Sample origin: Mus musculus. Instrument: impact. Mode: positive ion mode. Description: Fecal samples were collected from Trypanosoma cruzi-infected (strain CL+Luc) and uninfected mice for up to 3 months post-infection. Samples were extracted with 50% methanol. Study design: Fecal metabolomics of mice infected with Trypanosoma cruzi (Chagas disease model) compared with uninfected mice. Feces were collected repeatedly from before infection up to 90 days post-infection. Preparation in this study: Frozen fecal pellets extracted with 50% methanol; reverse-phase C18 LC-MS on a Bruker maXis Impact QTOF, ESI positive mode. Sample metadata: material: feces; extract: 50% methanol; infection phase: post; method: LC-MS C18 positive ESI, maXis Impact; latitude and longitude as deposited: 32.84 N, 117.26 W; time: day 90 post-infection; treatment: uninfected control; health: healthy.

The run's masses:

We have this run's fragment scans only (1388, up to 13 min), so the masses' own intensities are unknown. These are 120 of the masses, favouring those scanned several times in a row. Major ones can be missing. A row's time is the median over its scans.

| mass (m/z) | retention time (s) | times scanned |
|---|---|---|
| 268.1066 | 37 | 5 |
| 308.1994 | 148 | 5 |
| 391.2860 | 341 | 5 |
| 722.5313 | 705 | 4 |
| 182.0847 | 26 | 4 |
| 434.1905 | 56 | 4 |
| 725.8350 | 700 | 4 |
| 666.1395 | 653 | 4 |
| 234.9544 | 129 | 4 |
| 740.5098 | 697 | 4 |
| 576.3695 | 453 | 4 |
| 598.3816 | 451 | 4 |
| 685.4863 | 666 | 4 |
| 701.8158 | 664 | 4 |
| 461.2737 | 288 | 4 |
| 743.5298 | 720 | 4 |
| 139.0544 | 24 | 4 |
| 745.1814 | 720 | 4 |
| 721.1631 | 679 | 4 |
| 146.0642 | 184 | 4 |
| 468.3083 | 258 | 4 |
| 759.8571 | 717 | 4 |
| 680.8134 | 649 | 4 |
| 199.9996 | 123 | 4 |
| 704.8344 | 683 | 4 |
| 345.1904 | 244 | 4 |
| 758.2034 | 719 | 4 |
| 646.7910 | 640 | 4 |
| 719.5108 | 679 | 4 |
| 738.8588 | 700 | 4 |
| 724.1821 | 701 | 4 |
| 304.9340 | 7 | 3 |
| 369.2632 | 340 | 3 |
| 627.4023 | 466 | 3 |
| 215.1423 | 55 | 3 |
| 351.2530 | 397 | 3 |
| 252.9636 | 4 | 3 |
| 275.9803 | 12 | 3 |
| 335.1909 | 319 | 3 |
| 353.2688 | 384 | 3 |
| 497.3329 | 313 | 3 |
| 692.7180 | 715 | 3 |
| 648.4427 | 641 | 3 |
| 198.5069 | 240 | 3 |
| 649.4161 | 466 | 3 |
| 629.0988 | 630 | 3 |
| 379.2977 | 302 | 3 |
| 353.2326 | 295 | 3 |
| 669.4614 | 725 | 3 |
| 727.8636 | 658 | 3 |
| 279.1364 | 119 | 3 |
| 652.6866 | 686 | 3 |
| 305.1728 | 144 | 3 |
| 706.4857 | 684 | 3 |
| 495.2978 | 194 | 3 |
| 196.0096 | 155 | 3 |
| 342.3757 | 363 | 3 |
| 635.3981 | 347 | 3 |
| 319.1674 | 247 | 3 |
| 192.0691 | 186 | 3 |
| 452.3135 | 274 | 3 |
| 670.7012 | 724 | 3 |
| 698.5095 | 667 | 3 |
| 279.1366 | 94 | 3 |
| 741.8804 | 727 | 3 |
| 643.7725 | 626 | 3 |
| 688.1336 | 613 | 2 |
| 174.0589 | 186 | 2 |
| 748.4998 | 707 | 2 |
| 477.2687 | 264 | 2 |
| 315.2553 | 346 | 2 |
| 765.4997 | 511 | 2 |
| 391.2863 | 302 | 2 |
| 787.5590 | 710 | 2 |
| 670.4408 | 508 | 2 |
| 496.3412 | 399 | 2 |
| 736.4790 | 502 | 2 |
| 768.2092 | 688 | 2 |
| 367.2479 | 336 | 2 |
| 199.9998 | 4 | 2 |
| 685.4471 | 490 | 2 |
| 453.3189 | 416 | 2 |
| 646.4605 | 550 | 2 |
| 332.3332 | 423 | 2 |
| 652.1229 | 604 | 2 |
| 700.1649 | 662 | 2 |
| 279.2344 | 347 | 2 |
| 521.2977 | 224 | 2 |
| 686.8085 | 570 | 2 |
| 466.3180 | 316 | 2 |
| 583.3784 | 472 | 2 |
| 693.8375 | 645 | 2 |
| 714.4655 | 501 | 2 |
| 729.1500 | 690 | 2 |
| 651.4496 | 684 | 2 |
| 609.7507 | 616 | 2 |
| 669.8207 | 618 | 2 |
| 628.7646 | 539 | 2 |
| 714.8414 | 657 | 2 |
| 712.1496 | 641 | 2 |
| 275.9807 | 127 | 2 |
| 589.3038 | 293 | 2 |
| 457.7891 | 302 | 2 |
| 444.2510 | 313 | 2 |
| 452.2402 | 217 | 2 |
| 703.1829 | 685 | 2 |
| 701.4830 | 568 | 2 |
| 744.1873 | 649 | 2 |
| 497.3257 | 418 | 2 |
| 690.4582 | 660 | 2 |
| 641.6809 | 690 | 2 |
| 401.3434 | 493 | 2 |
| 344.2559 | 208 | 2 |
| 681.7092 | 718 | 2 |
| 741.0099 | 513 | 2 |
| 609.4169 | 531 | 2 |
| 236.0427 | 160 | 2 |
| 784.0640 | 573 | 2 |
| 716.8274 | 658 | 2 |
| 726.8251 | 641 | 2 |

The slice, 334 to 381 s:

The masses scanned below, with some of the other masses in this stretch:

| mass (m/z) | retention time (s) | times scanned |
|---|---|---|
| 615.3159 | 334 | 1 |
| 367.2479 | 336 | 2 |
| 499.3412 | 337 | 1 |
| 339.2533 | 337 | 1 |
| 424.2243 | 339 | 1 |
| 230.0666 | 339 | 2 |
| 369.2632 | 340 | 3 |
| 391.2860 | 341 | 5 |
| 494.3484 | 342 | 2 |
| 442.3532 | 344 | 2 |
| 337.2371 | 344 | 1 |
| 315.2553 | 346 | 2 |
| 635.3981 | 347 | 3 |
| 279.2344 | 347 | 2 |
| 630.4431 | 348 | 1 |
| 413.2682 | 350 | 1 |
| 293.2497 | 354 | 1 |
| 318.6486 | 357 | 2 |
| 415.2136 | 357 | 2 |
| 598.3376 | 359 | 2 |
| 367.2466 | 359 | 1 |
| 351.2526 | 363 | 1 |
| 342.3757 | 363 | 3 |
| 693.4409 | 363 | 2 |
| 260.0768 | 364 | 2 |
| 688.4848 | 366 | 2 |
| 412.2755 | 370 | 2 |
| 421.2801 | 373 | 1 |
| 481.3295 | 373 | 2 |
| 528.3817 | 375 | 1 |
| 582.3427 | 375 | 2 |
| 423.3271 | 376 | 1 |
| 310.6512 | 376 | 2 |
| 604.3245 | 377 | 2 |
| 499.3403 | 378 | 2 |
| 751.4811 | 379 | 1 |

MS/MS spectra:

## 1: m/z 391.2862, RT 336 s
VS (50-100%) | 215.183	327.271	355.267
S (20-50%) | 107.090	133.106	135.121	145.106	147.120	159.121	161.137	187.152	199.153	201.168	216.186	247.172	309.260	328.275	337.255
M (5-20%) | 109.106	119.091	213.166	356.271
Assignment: Ion formula C24H39O4+; adduct and structure open. A better scan would help confirm this. Much of the strong signal is not assigned to this ion.

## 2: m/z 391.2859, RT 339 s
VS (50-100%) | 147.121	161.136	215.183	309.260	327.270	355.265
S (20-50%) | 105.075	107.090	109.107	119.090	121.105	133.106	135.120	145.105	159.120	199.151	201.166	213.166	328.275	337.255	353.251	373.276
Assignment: Ion formula C24H39O4+; adduct and structure open. A better scan would help confirm this. Much of the strong signal is not assigned to this ion.

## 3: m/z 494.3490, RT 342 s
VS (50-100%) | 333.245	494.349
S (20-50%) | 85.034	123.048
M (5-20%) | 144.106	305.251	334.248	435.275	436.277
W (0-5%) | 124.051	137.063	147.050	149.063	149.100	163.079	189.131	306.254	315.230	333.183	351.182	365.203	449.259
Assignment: Ion formula probably C28H48NO6+. A better scan would help confirm this.

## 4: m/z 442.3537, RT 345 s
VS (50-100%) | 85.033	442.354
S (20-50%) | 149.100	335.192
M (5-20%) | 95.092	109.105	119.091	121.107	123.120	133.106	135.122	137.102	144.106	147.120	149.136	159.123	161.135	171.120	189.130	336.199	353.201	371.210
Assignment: Ion formula probably C25H48NO5+. A better scan would help confirm this.

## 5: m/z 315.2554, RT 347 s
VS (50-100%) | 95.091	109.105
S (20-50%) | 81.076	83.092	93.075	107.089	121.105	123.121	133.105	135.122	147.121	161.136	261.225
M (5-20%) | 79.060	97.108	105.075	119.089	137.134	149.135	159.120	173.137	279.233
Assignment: Ion formula C18H35O4+; adduct and structure open. Another ion of the same compound would help confirm this. Much of the strong signal is not assigned to this ion.

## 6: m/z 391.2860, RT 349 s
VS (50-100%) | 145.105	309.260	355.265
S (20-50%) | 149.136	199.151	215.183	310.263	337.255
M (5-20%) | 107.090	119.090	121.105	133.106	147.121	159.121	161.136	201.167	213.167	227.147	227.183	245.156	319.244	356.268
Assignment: Ion C24H39O4+, likely [M+H]+ of C24H38O4; structure open. A better scan would help confirm this.
Peak assignments:
m/z 199.151 C15H19+ (C9H20O4 lost)
m/z 201.167 C15H21+ (C9H18O4 lost)
m/z 215.183 C16H23+ (C8H16O4 lost)
m/z 227.183 C17H23+ (C7H16O4 lost)
m/z 245.156 C16H21O2+ (C8H18O2 lost)
m/z 309.260 C23H33+
m/z 319.244 C24H31+
m/z 337.255 C24H33O+ (3 H2O lost)
m/z 355.265 C24H35O2+ (2 H2O lost)

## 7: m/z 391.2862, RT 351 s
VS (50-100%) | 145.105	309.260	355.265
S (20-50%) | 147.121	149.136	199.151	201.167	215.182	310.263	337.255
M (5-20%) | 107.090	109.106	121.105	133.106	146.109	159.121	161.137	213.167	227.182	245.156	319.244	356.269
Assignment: Ion C24H39O4+, likely [M+H]+ of C24H38O4; structure open. Class: Steroids and steroid derivatives. A better scan would help confirm this.
Peak assignments:
m/z 201.167 C15H21+ (C9H18O4 lost)
m/z 213.167 C16H21+ (C8H18O4 lost)
m/z 215.182 C16H23+ (C8H16O4 lost)
m/z 227.182 C17H23+ (C7H16O4 lost)
m/z 245.156 C16H21O2+ (C8H18O2 lost)
m/z 309.260 C23H33+
m/z 319.244 C24H31+
m/z 337.255 C24H33O+ (3 H2O lost)
m/z 355.265 C24H35O2+ (2 H2O lost)

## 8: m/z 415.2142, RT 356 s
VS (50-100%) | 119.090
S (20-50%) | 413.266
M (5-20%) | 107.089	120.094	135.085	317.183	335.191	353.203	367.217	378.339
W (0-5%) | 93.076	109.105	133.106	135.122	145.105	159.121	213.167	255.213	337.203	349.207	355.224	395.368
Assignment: Ion formula probably C24H31O6+. Much of the strong signal is not assigned to this ion.

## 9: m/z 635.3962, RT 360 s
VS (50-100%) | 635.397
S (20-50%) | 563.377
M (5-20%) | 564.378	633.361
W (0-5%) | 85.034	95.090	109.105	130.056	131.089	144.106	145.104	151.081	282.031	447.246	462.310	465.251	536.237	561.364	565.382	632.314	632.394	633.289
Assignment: Ion formula probably C30H60NaO12+. Another ion of the same compound would help confirm this.

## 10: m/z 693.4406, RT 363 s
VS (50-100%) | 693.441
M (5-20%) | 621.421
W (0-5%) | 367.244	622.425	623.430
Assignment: Ion C33H66NaO13+, likely [M+Na]+ of C33H66O13; structure open. Another ion of the same compound would help confirm this.

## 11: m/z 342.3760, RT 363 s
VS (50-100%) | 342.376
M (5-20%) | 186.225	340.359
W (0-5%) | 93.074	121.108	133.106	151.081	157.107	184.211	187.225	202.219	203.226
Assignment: Ion C22H48NO+, likely [M]+ of C22H48NO; structure open.

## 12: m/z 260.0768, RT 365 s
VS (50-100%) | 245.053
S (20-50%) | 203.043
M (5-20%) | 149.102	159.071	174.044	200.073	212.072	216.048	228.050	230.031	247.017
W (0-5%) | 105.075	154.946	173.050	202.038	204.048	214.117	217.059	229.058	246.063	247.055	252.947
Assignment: Ion C14H14NO2S+, likely [M+H]+ of C14H13NO2S; structure open.
Peak assignments:
m/z 200.073 C12H10NO2+ (C2H4S lost)
m/z 212.072 C13H10NO2+ (CH4S lost)
m/z 216.048 C12H10NOS+ (C2H4O lost)
m/z 228.050 C13H10NOS+ (CH4O lost)
m/z 230.031 C12H8NO2S+ (C2H6 lost)

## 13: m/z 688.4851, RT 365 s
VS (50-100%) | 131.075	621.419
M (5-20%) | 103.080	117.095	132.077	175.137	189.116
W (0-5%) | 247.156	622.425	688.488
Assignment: Comes out with scan 10, and together they fit one molecule, C33H66O13, as [M+Na]+ there and [M+NH4]+ here. So this ion is probably C33H70NO13+.
Peak assignments:
m/z 247.156 C12H23O5+
m/z 621.419 C32H61O11+
m/z 688.488 precursor

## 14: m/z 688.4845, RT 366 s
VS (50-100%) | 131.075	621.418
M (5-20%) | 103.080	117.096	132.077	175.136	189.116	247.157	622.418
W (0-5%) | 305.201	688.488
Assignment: Appears at about the same time as scan 10, and together they fit one molecule, C33H66O13, as [M+Na]+ there and [M+NH4]+ here. The ion is then C33H70NO13+.
Peak assignments:
m/z 247.157 C12H23O5+
m/z 622.418 C31H60NO11+
m/z 688.488 precursor

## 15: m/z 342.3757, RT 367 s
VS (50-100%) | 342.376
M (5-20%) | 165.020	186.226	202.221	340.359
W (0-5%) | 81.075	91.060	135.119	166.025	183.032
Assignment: Ion formula C22H48NO+; adduct and structure open. A better scan would help confirm this.

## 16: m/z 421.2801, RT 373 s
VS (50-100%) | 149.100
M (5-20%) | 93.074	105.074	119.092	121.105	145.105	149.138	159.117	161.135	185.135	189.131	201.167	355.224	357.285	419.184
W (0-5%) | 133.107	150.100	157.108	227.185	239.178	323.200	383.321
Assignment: Formula candidates: C25H41O3S+, score 0.11.

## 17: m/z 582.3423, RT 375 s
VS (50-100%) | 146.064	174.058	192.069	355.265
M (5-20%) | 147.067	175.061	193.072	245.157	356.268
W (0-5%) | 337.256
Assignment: Ion formula C34H48NO7+; adduct and structure open. A better scan would help confirm this. Much of the strong signal is not assigned to this ion.

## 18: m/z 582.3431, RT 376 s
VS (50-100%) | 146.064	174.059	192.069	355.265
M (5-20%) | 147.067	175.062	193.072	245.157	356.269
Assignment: Ion formula C34H48NO7+; adduct and structure open. A better scan would help confirm this. Much of the strong signal is not assigned to this ion.

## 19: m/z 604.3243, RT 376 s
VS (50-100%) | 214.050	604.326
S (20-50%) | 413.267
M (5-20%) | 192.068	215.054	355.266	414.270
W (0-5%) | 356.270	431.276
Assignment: Ion formula probably C34H47NNaO7+.
Peak assignments:
m/z 192.068 C10H10NO3+
m/z 355.266 C24H35O2+
m/z 413.267 C24H38NaO4+ (C10H9NO3 lost)
m/z 604.326 precursor
Structure candidates for C34H47NO7 [M+Na]+, most likely first:
23% CC(CCC(=O)O)C1CCC2C3C(O)CC4CC(OC(=O)CC5C(=O)Nc6ccccc65)CCC4(C)C3CC(O)C12C (in silico)
77% something else

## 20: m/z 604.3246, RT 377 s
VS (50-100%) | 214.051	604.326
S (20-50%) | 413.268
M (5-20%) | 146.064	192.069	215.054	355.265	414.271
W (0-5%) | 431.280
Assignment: Ion formula probably C34H47NNaO7+.
Peak assignments:
m/z 214.051 C12H8NO3+
m/z 604.326 precursor
Structure candidates for C34H47NO7 [M+Na]+, most likely first:
23% CC(CCC(=O)O)C1CCC2C3C(O)CC4CC(OC(=O)CC5C(=O)Nc6ccccc65)CCC4(C)C3CC(O)C12C (in silico)
77% something else

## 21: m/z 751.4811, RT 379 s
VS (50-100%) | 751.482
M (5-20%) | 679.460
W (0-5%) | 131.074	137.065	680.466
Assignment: Ion formula probably C36H72NaO14+. Another ion of the same compound would help confirm this.
Peak assignments:
m/z 679.460 C33H68NaO12+ (C3H4O2 lost)
m/z 751.482 precursor

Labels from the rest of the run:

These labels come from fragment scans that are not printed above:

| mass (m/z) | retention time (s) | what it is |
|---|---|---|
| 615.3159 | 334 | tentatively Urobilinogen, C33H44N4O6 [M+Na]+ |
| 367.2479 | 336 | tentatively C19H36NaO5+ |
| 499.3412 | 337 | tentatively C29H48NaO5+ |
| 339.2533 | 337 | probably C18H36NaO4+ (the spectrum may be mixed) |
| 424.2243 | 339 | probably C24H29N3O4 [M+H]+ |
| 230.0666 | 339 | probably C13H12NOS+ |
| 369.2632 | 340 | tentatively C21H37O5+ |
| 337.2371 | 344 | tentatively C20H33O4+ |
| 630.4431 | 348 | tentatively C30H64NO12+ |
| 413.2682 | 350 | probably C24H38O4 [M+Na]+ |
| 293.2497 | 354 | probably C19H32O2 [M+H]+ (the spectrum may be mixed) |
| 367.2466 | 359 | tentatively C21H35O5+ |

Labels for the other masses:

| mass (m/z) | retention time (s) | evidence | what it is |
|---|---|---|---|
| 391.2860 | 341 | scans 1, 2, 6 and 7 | probably C24H38O4 [M+H]+ |
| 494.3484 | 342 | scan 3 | tentatively C28H48NO6+ |
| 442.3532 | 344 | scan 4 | tentatively C25H48NO5+ |
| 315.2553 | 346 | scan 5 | probably C18H35O4+ (the spectrum may be mixed) |
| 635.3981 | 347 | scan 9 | tentatively C30H60NaO12+ |
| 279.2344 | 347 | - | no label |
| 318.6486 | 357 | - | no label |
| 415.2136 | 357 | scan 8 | tentatively C24H31O6+ (the spectrum may be mixed) |
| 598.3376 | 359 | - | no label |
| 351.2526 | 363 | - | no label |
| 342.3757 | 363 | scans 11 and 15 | probably C22H48NO [M]+ |
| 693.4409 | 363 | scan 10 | probably C33H66O13 [M+Na]+ |
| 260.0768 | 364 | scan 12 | probably C14H13NO2S [M+H]+ |
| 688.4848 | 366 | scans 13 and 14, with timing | probably [M+NH4]+ of the molecule that gives 693.4409 (C33H66O13) |
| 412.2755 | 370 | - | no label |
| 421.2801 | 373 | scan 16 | no label |
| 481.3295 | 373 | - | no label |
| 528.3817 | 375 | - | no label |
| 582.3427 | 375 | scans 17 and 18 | probably C34H48NO7+ (the spectrum may be mixed) |
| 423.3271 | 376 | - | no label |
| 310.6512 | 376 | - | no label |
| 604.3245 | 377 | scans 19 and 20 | tentatively C34H47NNaO7+ |
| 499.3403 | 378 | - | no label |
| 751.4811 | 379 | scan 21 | tentatively C36H72NaO14+ |

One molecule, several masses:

- At 363 s, 2 masses probably come from one molecule, C33H66O13: 693.4409 [M+Na]+ and 688.4848 [M+NH4]+.